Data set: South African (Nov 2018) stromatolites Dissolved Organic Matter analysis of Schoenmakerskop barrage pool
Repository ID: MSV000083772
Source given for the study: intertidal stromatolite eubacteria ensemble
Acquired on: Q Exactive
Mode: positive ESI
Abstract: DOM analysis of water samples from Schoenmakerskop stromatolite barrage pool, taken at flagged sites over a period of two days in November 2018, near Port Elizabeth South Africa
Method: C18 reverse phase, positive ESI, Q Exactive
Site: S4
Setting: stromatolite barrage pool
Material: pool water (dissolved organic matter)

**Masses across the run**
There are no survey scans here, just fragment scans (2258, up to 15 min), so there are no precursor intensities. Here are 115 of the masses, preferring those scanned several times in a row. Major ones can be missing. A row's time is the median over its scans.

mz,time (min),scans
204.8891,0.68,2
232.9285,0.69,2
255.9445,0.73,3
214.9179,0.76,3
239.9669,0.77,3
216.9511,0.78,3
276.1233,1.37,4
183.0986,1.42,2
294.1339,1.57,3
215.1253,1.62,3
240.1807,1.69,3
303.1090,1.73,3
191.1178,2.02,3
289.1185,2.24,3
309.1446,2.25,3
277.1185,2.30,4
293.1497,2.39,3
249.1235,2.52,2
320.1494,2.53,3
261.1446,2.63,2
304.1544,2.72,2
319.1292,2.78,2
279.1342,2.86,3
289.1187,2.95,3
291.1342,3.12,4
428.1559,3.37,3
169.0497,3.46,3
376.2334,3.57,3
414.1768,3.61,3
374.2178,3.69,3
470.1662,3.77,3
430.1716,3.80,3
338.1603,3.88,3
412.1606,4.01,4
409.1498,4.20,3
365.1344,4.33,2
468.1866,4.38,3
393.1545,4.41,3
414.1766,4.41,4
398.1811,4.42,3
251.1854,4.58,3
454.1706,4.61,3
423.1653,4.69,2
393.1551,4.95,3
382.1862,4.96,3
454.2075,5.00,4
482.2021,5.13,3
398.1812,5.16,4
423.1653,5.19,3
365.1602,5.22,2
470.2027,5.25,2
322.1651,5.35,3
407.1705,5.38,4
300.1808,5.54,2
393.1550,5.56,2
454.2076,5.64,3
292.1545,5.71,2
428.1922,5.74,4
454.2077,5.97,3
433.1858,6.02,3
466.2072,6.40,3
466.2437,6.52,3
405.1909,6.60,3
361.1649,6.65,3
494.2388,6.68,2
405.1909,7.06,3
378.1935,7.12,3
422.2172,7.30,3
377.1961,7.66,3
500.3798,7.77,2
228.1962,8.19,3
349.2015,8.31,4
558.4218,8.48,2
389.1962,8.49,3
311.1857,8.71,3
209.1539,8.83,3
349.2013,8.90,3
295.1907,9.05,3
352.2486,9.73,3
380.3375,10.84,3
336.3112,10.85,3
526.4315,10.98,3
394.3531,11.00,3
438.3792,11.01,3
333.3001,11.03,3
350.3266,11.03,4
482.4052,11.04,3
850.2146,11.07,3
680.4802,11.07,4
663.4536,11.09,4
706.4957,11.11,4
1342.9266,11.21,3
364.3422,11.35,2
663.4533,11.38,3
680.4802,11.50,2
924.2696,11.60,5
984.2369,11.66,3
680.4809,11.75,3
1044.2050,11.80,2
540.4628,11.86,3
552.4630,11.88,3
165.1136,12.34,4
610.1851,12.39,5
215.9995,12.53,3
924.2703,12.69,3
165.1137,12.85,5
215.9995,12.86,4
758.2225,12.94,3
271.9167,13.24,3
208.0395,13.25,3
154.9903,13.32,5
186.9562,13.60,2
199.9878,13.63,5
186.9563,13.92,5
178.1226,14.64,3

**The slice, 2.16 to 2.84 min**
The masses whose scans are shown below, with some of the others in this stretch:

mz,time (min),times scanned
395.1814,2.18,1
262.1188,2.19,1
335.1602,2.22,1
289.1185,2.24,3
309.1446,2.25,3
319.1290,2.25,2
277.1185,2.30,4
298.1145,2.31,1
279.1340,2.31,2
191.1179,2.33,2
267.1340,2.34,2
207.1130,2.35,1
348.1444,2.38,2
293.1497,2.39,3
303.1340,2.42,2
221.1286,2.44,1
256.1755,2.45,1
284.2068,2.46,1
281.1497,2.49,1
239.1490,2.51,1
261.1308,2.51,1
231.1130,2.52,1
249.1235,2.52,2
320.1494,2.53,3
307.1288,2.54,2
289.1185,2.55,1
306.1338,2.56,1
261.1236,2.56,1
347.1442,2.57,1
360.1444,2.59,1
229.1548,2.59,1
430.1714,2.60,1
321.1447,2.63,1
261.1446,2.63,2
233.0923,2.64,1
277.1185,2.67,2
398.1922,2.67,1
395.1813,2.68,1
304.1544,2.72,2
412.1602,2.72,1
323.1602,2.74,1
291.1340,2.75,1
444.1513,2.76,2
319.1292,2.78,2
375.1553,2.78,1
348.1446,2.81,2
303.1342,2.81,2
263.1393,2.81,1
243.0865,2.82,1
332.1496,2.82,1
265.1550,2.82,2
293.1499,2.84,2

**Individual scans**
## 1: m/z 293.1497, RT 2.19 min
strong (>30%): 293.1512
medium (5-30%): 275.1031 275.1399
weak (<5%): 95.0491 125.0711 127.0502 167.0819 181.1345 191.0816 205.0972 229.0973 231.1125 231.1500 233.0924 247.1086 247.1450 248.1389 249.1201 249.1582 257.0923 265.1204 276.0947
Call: Best ion formula, uncertain: C15H21N2O4+.

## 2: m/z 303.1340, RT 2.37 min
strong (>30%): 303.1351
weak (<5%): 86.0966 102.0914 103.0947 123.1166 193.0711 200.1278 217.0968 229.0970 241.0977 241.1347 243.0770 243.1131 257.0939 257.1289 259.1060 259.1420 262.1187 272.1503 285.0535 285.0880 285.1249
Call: C16H19N2O4+; most likely C16H18N2O4 as [M+H]+. No structure assigned.

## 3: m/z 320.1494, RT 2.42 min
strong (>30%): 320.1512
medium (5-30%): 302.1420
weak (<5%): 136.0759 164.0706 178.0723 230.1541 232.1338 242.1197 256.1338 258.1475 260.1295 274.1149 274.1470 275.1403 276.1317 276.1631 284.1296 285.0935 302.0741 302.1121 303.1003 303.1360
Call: Mass differences fit CH2O2 + H2O to 256.1338. Fragments with one fitting formula: 136.0759 C8H10NO+. No confident formula. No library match.

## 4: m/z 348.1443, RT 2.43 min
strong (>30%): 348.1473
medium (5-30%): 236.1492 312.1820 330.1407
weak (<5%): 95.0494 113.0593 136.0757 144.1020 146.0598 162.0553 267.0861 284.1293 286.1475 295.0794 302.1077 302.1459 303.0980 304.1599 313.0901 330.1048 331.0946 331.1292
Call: Fragments with one fitting formula: 144.1020 C7H14NO2+, 136.0757 C8H10NO+, 95.0494 C6H7O+. No confident formula. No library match.

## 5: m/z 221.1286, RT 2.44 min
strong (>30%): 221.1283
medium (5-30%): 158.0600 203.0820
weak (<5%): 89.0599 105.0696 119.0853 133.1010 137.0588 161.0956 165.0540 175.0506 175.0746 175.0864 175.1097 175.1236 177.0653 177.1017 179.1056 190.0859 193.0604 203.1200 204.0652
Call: Best ion formula, uncertain: C12H17N2O2+. Confidence 0.86.
Fragment ions: 105.0696 C8H9+ | 119.0853 C9H11+ | 133.1010 C10H13+ (C2H4N2O2 lost) | 137.0588 C8H9O2+ (C4H8N2 lost) | 158.0600 C10H8NO+ | 161.0956 C11H13O+ (CH4N2O lost) | 175.0746 C11H11O2+ (CH6N2 lost) | 175.0864 C10H11N2O+ (C2H6O lost) | 175.1236 C11H15N2+ (CH2O2 lost) | 177.0653 C9H9N2O2+ (C3H8 lost) | 177.1017 C10H13N2O+ (C2H4O lost) | 190.0859 C11H12NO2+ (CH5N lost) | 221.1283 C12H17N2O2+ precursor

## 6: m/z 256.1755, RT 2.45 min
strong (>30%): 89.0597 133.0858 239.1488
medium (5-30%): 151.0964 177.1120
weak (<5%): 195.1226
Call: pentaethylene glycol, OCCOCCOCCOCCOCCO; C10H22O6, [M+NH4]+. No standard was run. Confidence 0.91. Likely class: Organooxygen compounds.
Fragment ions: 89.0597 C4H9O2+ | 133.0858 C6H13O3+ | 151.0964 C6H15O4+ | 177.1120 C8H17O4+ | 195.1226 C8H19O5+ (C2H7NO lost) | 239.1488 C10H23O6+ (NH3 lost)
Possible structures for C10H22O6 [M+NH4]+ (probability): pentaethylene glycol, OCCOCCOCCOCCOCCO, p=0.91 | not listed, p=0.09

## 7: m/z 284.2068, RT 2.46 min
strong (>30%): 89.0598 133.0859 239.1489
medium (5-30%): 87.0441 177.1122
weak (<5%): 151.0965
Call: [M+NH4]+ of C12H26O6; best candidate, uncertain: 3,6,9,12,15-Pentaoxaheptadecan-1-ol, CCOCCOCCOCCOCCOCCO. Confidence 0.55. Likely class: Organooxygen compounds.
Fragment ions: 87.0441 C4H7O2+ | 89.0598 C4H9O2+ | 133.0859 C6H13O3+ | 151.0965 C6H15O4+ | 239.1489 C10H23O6+ (C2H7N lost)
Possible structures for C12H26O6 [M+NH4]+ (probability): 3,6,9,12,15-Pentaoxaheptadecan-1-ol, CCOCCOCCOCCOCCOCCO, p=0.55 | not listed, p=0.45

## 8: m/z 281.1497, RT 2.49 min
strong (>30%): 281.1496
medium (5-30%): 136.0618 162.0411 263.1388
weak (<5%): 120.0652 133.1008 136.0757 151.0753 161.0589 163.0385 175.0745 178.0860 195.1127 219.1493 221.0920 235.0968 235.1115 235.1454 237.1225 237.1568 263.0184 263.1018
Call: Best ion formula, uncertain: C14H21N2O4+. A better scan would help confirm this.

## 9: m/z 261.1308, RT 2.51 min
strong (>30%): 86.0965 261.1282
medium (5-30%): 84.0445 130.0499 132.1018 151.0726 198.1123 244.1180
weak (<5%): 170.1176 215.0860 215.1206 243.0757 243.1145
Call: Appears at about the same time as scan 6, and together they fit one molecule, C10H22O6, as [M+NH4]+ there and [M+Na]+ here. From this scan alone: Fragments with one fitting formula: 132.1018 C6H14NO2+, 86.0965 C5H12N+, 84.0445 C4H6NO+. No confident formula. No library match.

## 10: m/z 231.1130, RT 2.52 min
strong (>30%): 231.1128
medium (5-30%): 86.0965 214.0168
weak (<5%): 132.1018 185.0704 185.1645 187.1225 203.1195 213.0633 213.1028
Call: Best ion formula, uncertain: C13H15N2O2+.

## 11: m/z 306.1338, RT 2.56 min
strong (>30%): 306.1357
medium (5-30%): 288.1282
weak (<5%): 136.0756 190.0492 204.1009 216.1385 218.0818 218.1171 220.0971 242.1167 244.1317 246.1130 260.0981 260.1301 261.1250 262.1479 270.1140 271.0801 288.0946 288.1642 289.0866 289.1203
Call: Mass differences fit C2H4O2 to 246.1130, CH2O2 + H2O to 242.1167. Fragments with one fitting formula: 136.0756 C8H10NO+. No confident formula. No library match.

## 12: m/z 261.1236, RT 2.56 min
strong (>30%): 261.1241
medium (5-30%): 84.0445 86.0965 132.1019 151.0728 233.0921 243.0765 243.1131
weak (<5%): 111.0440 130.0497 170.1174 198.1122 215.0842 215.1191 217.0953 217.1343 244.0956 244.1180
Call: The ion is C14H17N2O3+. A better scan would help confirm this.

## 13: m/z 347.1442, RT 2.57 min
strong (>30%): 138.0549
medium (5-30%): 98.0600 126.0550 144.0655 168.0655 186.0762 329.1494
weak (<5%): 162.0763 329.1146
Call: [M+H-H2O]+ of C14H24N2O9; best candidate, uncertain: (NAM)-A, CC(=O)NC1C(O)OC(CO)C(O)C1OC(C)C(=O)NC(C)C(=O)O. Confidence 0.51. Likely class: Organooxygen compounds.
Fragment ions: 98.0600 C5H8NO+ | 126.0550 C6H8NO2+ | 138.0549 C7H8NO2+ | 144.0655 C6H10NO3+ | 162.0763 C6H12NO4+ | 168.0655 C8H10NO3+ | 186.0762 C8H12NO4+
Possible structures for C14H24N2O9 [M+H-H2O]+ (probability): (NAM)-A, CC(=O)NC1C(O)OC(CO)C(O)C1OC(C)C(=O)NC(C)C(=O)O, p=0.51 | not listed, p=0.49

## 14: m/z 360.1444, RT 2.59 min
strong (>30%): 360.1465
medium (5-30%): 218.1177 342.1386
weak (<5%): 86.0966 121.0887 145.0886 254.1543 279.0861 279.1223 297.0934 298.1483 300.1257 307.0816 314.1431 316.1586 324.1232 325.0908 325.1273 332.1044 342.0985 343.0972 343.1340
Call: Mass differences fit 2 H2O to 324.1232. Fragments with one fitting formula: 86.0966 C5H12N+. No confident formula. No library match.

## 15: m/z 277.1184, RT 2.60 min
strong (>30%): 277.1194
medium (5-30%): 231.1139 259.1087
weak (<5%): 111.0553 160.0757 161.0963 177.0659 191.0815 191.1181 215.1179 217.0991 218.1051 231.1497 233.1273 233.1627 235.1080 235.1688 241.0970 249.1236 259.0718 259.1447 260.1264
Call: C14H17N2O4+; most likely C14H16N2O4 as [M+H]+. No structure assigned. A better scan would help confirm this. Confidence 0.74.
Fragment ions: 111.0553 C5H7N2O+ | 160.0757 C10H10NO+ | 161.0963 C11H13O+ | 177.0659 C9H9N2O2+ | 191.0815 C10H11N2O2+ (C4H6O2 lost) | 191.1181 C11H15N2O+ (C3H2O3 lost) | 215.1179 C13H15N2O+ (CH2O3 lost) | 218.1051 C12H14N2O2+• | 235.1080 C12H15N2O3+ (C2H2O lost) | 241.0970 C14H13N2O2+ (2 H2O lost) | 249.1236 C13H17N2O3+ (CO lost) | 259.1087 C14H15N2O3+ (H2O lost) | 277.1194 C14H17N2O4+ precursor

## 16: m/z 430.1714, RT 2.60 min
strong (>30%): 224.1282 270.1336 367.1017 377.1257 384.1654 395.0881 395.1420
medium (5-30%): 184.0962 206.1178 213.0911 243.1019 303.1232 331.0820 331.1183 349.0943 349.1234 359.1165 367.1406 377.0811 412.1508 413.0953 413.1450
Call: The ion is C19H28NO10+. A better scan would help confirm this. Confidence 0.97.
Fragment ions: 184.0962 C9H14NO3+ | 206.1178 C12H16NO2+ | 213.0911 C14H13O2+ | 224.1282 C12H18NO3+ | 270.1336 C13H20NO5+ | 303.1232 C17H19O5+ | 331.0820 C17H15O7+ | 331.1183 C18H19O6+ | 367.1017 C17H19O9+ | 384.1654 C18H26NO8+ (CH2O2 lost) | 413.1450 C19H25O10+ (NH3 lost)

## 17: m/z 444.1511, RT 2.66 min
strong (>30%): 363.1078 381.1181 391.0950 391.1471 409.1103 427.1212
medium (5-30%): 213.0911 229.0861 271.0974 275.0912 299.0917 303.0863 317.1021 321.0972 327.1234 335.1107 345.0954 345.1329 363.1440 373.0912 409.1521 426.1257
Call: The ion is C19H26NO11+. Confidence 1.00.
Fragment ions: 213.0911 C14H13O2+ | 229.0861 C14H13O3+ | 271.0974 C16H15O4+ | 275.0912 C15H15O5+ | 299.0917 C17H15O5+ | 303.0863 C16H15O6+ | 317.1021 C17H17O6+ | 321.0972 C16H17O7+ | 363.1078 C18H19O8+ | 373.0912 C19H17O8+ | 381.1181 C18H21O9+ (CH5NO2 lost) | 391.1471 C16H25NO10+•

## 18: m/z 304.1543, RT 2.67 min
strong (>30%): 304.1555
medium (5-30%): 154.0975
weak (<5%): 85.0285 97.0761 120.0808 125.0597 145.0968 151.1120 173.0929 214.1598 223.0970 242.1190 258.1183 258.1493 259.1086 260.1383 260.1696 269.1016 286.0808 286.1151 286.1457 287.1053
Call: Mass differences fit CH2O2 to 258.1493. Fragments with one fitting formula: 154.0975 C7H12N3O+, 151.1120 C10H15O+, 145.0968 C6H13N2O2+, 125.0597 C7H9O2+, 120.0808 C8H10N+, 97.0761 C5H9N2+, 85.0285 C4H5O2+. No confident formula. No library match.

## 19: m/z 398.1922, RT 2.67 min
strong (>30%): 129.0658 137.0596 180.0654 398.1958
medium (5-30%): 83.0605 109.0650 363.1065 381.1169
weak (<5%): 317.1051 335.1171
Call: Formula candidates: C18H28N3O7+ 0.83. If right, neutral C18H27N3O7, [M+H]+. Assuming C18H28N3O7+: fragment formulas: 180.0654 C9H10NO3+, 137.0596 C8H9O2+, 129.0658 C5H9N2O2+, 109.0650 C7H9O+, 83.0605 C4H7N2+. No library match.

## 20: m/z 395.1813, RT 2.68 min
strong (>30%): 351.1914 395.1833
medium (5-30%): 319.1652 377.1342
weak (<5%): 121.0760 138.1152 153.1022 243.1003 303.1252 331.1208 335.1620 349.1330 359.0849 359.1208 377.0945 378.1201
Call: Mass differences fit CO2 to 351.1914. Formula candidates: C19H27N2O7+ 0.61. If right, neutral C19H26N2O7, [M+H]+. Assuming C19H27N2O7+: assigned ions: 351.1914 C18H27N2O5+, 319.1652 C17H23N2O4+, 153.1022 C8H13N2O+, 121.0760 C7H9N2+. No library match.

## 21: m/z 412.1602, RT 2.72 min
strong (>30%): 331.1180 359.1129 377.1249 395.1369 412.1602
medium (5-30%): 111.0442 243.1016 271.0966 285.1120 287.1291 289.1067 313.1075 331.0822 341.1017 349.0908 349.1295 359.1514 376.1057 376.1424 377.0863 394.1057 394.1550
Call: C19H26NO9+; most likely C19H22O9 as [M+NH4]+. No structure assigned. Confidence 0.91.
Fragment ions: 111.0442 C6H7O2+ | 243.1016 C15H15O3+ | 271.0966 C16H15O4+ | 285.1120 C17H17O4+ | 289.1067 C16H17O5+ | 313.1075 C18H17O5+ | 331.0822 C17H15O7+ | 331.1180 C18H19O6+ | 341.1017 C19H17O6+ | 349.0908 C17H17O8+ | 349.1295 C18H21O7+ (CH5NO2 lost) | 359.1129 C19H19O7+ (2 H2O + NH3 lost) | 412.1602 C19H26NO9+ precursor

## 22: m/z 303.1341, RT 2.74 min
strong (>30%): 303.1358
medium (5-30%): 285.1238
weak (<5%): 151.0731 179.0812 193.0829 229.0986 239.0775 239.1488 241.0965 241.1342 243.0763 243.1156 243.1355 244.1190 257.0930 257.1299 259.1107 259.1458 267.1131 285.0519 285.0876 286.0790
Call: Mass differences fit H2O to 285.1238, 2 H2O to 267.1131, C2H6O to 257.0930. No confident formula. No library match.

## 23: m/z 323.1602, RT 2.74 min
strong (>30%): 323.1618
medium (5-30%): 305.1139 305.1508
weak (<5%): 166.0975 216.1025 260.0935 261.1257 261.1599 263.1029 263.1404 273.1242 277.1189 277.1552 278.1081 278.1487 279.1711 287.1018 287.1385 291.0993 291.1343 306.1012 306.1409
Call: Best ion formula, uncertain: C16H23N2O5+. A better scan would help confirm this. Confidence 0.80.
Fragment ions: 216.1025 C13H14NO2+ | 261.1599 C15H21N2O2+ (CH2O3 lost) | 263.1029 C13H15N2O4+ (C3H8O lost) | 273.1242 C15H17N2O3+ | 277.1189 C14H17N2O4+ (C2H6O lost) | 277.1552 C15H21N2O3+ (CH2O2 lost) | 279.1711 C15H23N2O3+ (CO2 lost) | 287.1385 C16H19N2O3+ (2 H2O lost) | 291.1343 C15H19N2O4+ (CH4O lost) | 305.1508 C16H21N2O4+ (H2O lost) | 323.1618 C16H23N2O5+ precursor

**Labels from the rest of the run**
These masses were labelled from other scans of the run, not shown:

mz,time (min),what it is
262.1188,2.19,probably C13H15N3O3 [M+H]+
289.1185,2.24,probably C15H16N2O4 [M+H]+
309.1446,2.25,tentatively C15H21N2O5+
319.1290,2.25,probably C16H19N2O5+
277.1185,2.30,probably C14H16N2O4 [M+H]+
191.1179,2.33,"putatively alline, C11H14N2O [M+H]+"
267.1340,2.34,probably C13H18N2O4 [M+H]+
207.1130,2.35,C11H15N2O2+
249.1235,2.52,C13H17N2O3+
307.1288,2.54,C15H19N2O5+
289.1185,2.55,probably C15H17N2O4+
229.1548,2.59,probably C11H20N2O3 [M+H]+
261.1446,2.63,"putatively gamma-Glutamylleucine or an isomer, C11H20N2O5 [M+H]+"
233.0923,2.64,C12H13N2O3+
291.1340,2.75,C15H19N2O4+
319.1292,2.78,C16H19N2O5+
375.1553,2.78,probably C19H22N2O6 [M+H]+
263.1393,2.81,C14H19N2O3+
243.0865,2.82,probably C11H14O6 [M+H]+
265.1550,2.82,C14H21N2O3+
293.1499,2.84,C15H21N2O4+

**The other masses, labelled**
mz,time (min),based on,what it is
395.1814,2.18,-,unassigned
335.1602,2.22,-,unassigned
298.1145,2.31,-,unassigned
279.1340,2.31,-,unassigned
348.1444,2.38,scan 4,unassigned
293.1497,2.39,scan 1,tentatively C15H21N2O4+
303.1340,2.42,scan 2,probably C16H18N2O4 [M+H]+
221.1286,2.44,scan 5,tentatively C12H17N2O2+
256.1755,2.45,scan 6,"pentaethylene glycol, C10H22O6 [M+NH4]+, usually a lab contaminant"
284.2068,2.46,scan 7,"tentatively 3,6,9,12,15-Pentaoxaheptadecan-1-ol, C12H26O6 [M+NH4]+, usually a lab contaminant"
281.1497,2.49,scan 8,tentatively C14H21N2O4+
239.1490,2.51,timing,"probably [M+H]+ of the molecule that gives 256.1755 (pentaethylene glycol), usually a lab contaminant"
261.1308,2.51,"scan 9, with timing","probably [M+Na]+ of the molecule that gives 256.1755 (pentaethylene glycol), usually a lab contaminant"
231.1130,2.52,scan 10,tentatively C13H15N2O2+
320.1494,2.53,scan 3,unassigned
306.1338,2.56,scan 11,unassigned
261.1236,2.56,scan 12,probably C14H17N2O3+
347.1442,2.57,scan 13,"tentatively (NAM)-A, C14H24N2O9 [M+H-H2O]+"
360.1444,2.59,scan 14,unassigned
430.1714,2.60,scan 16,probably C19H28NO10+
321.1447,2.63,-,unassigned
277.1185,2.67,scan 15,probably C14H16N2O4 [M+H]+
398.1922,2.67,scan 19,unassigned
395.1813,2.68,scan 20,unassigned
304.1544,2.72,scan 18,unassigned
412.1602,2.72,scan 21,probably C19H22O9 [M+NH4]+
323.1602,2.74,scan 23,tentatively C16H23N2O5+
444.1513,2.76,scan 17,C19H26NO11+
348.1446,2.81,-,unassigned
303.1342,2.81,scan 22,unassigned
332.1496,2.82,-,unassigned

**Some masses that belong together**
- At 2.45 min, 3 masses probably come from one molecule, pentaethylene glycol (C10H22O6), usually a lab contaminant: 256.1755 [M+NH4]+, 239.1490 [M+H]+ and 261.1308 [M+Na]+.